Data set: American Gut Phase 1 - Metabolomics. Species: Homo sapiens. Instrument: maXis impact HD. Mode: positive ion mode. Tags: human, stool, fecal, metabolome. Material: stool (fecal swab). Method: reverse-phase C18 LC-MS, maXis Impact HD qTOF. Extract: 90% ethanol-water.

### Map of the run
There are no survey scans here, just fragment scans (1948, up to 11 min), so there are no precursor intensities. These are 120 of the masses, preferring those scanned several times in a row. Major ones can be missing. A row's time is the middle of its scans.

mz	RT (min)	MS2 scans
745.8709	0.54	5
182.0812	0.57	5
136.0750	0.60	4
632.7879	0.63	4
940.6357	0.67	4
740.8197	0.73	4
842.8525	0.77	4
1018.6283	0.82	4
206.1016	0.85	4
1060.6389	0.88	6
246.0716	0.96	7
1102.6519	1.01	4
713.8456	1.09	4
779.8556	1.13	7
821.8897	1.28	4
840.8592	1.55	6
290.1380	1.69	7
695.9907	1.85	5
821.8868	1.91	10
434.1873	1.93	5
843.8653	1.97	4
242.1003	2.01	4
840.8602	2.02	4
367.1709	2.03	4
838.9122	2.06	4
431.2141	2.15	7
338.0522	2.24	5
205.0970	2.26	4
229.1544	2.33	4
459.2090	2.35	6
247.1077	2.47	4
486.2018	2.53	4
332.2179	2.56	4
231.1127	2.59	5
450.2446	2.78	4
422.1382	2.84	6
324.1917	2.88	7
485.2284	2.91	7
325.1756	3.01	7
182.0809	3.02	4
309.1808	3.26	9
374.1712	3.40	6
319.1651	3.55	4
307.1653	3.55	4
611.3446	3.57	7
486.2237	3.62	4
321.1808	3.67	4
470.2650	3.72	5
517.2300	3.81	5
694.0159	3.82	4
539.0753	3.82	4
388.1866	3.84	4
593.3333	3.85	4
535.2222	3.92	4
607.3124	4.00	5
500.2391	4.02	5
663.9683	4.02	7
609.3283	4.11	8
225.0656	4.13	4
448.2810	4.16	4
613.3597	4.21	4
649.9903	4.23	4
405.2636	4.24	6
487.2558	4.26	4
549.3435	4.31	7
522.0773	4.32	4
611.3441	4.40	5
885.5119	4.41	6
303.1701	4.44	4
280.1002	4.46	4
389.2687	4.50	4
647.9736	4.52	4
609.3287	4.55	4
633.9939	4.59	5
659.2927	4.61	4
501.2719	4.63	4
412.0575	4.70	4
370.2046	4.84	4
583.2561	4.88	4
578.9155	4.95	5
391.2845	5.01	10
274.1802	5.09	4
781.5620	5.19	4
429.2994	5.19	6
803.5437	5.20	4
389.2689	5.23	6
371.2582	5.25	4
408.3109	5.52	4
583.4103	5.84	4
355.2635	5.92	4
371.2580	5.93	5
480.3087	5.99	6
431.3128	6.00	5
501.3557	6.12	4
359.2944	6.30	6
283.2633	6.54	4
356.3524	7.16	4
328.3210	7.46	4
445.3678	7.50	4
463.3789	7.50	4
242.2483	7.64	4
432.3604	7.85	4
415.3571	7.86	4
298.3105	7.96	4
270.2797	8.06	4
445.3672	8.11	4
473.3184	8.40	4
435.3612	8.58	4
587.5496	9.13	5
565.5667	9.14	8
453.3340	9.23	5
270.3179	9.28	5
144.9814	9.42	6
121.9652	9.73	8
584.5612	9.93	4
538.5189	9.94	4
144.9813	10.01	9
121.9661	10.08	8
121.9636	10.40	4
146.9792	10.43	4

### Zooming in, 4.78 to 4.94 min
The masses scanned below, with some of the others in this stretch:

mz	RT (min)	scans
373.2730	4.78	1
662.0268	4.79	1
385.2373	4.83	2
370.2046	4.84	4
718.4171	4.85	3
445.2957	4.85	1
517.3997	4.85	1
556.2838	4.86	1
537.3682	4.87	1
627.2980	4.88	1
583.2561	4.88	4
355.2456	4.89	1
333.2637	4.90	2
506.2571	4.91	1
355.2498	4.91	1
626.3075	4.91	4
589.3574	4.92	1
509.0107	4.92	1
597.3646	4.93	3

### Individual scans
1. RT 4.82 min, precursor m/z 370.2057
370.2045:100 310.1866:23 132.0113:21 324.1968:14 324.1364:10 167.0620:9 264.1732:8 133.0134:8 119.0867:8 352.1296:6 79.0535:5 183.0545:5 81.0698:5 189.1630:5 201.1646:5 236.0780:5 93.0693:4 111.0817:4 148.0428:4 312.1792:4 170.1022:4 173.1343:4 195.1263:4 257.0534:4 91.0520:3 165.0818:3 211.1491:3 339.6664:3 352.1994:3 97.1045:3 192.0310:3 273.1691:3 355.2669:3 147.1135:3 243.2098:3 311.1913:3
Tentative composition C19H32NO4S+. This scan alone may not settle the call.

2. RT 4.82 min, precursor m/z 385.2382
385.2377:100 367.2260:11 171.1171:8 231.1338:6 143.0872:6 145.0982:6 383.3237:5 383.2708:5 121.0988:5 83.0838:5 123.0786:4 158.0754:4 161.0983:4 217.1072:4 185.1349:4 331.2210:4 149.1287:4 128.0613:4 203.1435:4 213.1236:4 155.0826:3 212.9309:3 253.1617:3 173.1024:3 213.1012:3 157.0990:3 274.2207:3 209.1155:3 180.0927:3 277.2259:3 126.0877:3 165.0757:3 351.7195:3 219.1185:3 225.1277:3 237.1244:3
Composition C24H33O4+; not identified further. This scan alone may not settle the call.

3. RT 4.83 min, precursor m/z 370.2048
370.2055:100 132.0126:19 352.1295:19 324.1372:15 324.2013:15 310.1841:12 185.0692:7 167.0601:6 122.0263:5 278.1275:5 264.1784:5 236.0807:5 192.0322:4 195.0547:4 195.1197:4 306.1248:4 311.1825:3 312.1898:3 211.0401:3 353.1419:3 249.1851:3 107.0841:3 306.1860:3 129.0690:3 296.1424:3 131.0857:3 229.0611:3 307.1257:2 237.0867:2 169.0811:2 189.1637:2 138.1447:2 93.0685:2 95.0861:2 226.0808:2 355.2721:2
Tentative composition C19H32NO4S+. This scan alone may not settle the call.

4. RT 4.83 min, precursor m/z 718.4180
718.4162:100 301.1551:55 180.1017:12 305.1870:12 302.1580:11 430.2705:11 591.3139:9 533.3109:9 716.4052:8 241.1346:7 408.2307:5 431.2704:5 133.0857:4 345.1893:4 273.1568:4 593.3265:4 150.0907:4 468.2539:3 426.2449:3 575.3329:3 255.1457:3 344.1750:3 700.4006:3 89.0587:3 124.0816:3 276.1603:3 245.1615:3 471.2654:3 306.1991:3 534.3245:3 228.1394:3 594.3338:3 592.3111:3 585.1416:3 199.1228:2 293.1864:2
Small ions: 133.0857 C6H13O3+, 89.0587 C4H9O2+.

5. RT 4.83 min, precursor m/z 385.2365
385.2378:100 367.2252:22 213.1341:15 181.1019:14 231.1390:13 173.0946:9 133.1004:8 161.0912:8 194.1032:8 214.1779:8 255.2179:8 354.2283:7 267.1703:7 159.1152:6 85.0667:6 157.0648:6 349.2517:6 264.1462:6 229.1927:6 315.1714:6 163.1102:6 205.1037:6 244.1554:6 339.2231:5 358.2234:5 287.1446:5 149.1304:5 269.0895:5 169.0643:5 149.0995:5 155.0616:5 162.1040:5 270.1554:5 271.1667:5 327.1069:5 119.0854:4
Tentative composition C24H33O4+.

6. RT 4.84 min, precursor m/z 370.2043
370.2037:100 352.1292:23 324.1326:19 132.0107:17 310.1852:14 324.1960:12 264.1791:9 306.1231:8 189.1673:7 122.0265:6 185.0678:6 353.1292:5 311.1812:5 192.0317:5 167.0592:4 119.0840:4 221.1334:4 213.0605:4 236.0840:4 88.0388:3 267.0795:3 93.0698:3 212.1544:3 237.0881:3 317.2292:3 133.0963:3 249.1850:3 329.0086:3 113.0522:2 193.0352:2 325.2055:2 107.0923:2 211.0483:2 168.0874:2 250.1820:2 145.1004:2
Tentative composition C19H32NO4S+. This scan alone may not settle the call.

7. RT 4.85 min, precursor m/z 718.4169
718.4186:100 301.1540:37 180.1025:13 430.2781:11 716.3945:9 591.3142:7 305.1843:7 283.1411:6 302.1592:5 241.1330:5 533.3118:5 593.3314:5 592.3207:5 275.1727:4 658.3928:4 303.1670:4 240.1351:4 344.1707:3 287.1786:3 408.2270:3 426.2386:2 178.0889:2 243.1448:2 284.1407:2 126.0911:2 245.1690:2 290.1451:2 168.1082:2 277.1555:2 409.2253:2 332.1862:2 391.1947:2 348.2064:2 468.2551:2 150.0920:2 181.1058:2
Neutral losses: C2H4O2 to 658.3928. Small ions: 126.0911 C7H12NO+.

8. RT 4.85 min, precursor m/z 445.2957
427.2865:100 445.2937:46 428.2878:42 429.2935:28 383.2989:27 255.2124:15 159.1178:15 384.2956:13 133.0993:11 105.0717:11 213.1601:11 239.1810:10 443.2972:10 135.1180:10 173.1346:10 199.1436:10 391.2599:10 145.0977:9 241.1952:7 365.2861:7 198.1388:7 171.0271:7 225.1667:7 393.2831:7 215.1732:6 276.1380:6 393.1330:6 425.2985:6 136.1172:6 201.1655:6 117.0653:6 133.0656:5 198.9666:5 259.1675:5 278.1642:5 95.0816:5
Composition C27H41O5+; not identified further. This scan alone may not settle the call.

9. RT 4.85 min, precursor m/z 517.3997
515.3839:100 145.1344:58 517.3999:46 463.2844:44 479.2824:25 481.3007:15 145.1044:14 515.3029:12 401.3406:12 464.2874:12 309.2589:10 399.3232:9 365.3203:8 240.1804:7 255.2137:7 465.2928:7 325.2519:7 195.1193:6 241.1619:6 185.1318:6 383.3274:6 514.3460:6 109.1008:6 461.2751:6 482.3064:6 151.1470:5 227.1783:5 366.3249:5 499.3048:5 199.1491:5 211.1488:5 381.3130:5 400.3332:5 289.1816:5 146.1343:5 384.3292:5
Small ions: 151.1470 C11H19+, 109.1008 C8H13+.

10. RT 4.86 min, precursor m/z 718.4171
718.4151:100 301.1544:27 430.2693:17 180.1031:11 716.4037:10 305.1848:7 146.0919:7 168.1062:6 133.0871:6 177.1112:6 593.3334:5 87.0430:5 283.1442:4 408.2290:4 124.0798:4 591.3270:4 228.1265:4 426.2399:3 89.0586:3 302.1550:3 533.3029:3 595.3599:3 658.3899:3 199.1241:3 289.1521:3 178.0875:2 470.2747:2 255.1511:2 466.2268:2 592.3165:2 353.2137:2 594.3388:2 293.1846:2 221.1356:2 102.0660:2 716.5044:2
Small ions: 146.0919 C5H12N3O2+, 102.0660 C3H8N3O+.

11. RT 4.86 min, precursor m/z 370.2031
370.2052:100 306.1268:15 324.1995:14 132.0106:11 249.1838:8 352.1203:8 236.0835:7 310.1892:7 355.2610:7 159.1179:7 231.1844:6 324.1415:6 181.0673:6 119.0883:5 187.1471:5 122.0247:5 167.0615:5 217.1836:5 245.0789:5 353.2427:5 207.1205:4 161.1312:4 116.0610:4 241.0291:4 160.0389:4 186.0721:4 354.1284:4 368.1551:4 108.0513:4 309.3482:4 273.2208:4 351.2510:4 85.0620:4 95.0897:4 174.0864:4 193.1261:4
Tentative composition C19H32NO4S+. This scan alone may not settle the call.

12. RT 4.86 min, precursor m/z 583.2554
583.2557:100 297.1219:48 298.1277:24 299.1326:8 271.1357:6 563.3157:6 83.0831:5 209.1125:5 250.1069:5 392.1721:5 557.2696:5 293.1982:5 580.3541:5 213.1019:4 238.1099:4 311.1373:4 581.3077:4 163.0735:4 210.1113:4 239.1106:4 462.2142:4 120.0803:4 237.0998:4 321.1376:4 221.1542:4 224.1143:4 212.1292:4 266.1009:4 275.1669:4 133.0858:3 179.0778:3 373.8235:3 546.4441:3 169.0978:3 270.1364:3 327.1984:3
Likely formula C33H34N4O6 ([M+H]+, ion C33H35N4O6+). Estimated probability 0.79.
Peak formulas, by exact mass:
120.0803: C8H10N+
179.0778: C4H11N4O4+
209.1125: C7H17N2O5+
210.1113: C11H16NO3+
213.1019: C13H13N2O+
250.1069: C13H16NO4+
266.1009: C13H16NO5+
271.1357: C20H17N+•
297.1219: C17H17N2O3+
311.1373: C18H19N2O3+
321.1376: C23H17N2+
583.2557: precursor

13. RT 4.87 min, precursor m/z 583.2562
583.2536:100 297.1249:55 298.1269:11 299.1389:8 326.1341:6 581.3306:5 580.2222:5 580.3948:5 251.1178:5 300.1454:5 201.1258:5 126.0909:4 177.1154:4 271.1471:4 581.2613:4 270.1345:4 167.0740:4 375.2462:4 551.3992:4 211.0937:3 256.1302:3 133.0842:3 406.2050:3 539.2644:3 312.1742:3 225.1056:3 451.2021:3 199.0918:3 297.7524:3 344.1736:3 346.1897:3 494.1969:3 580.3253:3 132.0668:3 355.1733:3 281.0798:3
Tentative composition C33H35N4O6+. Estimated probability 0.57.
Peak formulas, by exact mass:
126.0909: C7H12NO+
199.0918: C5H15N2O6+
251.1178: C16H15N2O+
271.1471: C21H19+
281.0798: C17H13O4+
297.1249: C20H15N3+•
299.1389: C17H19N2O3+
312.1742: C23H22N+
326.1341: C14H20N3O6+
344.1736: C22H22N3O+
346.1897: C22H24N3O+
451.2021: C29H27N2O3+ loss of C4H8N2O3
494.1969: C31H28NO5+ loss of C2H7N3O
539.2644: C32H35N4O4+ loss of CO2
583.2536: precursor

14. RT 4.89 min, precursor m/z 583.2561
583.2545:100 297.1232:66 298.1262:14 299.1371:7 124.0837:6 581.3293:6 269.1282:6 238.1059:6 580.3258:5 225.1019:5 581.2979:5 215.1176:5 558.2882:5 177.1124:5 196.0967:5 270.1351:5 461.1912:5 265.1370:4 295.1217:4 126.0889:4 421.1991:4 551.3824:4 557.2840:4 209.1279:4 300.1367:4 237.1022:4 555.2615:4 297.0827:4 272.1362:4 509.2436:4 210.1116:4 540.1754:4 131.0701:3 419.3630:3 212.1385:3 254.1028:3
Likely formula C33H34N4O6 ([M+H]+, ion C33H35N4O6+). Estimated probability 0.77.
Peak formulas, by exact mass:
131.0701: C6H11O3+
196.0967: C10H14NO3+
209.1279: C11H17N2O2+
210.1116: C11H16NO3+
212.1385: C10H18N3O2+
215.1176: C13H15N2O+
225.1019: C14H13N2O+
237.1022: C15H13N2O+
238.1059: C12H16NO4+
269.1282: C16H17N2O2+
295.1217: C21H15N2+
297.0827: C11H13N4O6+
297.1232: C17H17N2O3+
299.1371: C17H19N2O3+
300.1367: C21H18NO+
421.1991: C26H29O5+ loss of C7H6N4O
509.2436: C32H33N2O4+ loss of CH2N2O2
583.2545: precursor

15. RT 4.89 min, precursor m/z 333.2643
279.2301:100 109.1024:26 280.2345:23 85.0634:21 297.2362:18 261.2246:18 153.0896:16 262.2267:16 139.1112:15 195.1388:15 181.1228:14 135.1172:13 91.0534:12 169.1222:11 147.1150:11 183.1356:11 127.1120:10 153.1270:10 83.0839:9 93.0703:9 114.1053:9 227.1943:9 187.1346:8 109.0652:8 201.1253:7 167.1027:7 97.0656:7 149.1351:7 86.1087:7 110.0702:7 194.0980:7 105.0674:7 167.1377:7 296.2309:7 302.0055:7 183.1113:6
Tentative composition C18H37O5+. Estimated probability 0.83.
Peak formulas, by exact mass:
91.0534: C7H7+
93.0703: C7H9+
109.0652: C7H9O+
127.1120: C8H15O+
135.1172: C10H15+
139.1112: C9H15O+
153.1270: C10H17O+
169.1222: C10H17O2+
181.1228: C11H17O2+
279.2301: C18H31O2+ loss of 3 H2O

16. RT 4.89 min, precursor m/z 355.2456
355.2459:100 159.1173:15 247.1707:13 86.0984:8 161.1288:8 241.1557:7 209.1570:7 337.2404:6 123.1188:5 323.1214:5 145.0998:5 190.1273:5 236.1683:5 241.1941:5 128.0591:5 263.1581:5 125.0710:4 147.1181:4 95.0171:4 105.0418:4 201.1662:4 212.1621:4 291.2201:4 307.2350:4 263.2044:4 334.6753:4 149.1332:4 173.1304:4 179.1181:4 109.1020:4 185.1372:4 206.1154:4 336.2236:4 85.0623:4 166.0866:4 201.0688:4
Composition C18H36NaO5+; not identified further. This ion alone may not settle the call.

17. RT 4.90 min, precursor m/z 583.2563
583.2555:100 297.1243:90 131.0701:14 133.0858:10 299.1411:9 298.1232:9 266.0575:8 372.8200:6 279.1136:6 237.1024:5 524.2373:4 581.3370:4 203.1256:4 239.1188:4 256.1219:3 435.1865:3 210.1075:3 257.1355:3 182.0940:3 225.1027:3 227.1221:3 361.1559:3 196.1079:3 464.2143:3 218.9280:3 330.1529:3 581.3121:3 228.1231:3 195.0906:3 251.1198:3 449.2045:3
Tentative composition C33H35N4O6+. Estimated probability 0.68.
Peak formulas, by exact mass:
131.0701: C6H11O3+
237.1024: C15H13N2O+
297.1243: C20H15N3+•
298.1232: C21H16NO+
583.2555: precursor

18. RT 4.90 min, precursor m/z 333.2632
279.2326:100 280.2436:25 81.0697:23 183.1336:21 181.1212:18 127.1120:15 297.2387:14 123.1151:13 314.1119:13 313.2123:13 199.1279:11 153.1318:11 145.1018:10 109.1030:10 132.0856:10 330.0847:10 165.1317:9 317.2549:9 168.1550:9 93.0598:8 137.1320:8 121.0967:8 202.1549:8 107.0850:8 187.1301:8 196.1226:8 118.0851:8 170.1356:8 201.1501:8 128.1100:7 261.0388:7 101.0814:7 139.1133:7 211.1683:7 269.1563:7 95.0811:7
Tentative composition C18H37O5+.

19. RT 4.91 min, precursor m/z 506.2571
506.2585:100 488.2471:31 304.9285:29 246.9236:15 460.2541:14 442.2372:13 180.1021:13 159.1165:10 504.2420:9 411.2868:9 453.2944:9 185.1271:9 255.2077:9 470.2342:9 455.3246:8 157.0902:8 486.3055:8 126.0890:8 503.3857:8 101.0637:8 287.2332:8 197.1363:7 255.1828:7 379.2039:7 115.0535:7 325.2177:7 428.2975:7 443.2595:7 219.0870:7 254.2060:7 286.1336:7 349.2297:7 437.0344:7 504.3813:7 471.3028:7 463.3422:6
Tentative composition C27H40NO6S+.

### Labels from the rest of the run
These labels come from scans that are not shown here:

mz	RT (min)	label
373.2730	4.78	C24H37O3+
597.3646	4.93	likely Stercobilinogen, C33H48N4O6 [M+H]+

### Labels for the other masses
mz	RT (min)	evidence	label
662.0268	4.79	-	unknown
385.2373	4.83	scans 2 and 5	probably C24H33O4+
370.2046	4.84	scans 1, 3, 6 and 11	tentatively C19H32NO4S+
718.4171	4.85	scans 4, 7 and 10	unknown
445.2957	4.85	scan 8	probably C27H41O5+
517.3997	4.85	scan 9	unknown
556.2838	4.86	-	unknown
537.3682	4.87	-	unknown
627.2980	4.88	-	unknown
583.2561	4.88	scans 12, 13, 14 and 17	probably C33H34N4O6 [M+H]+
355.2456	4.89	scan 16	probably C18H36NaO5+
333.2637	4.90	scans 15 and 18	tentatively C18H37O5+
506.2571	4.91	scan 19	tentatively C27H40NO6S+
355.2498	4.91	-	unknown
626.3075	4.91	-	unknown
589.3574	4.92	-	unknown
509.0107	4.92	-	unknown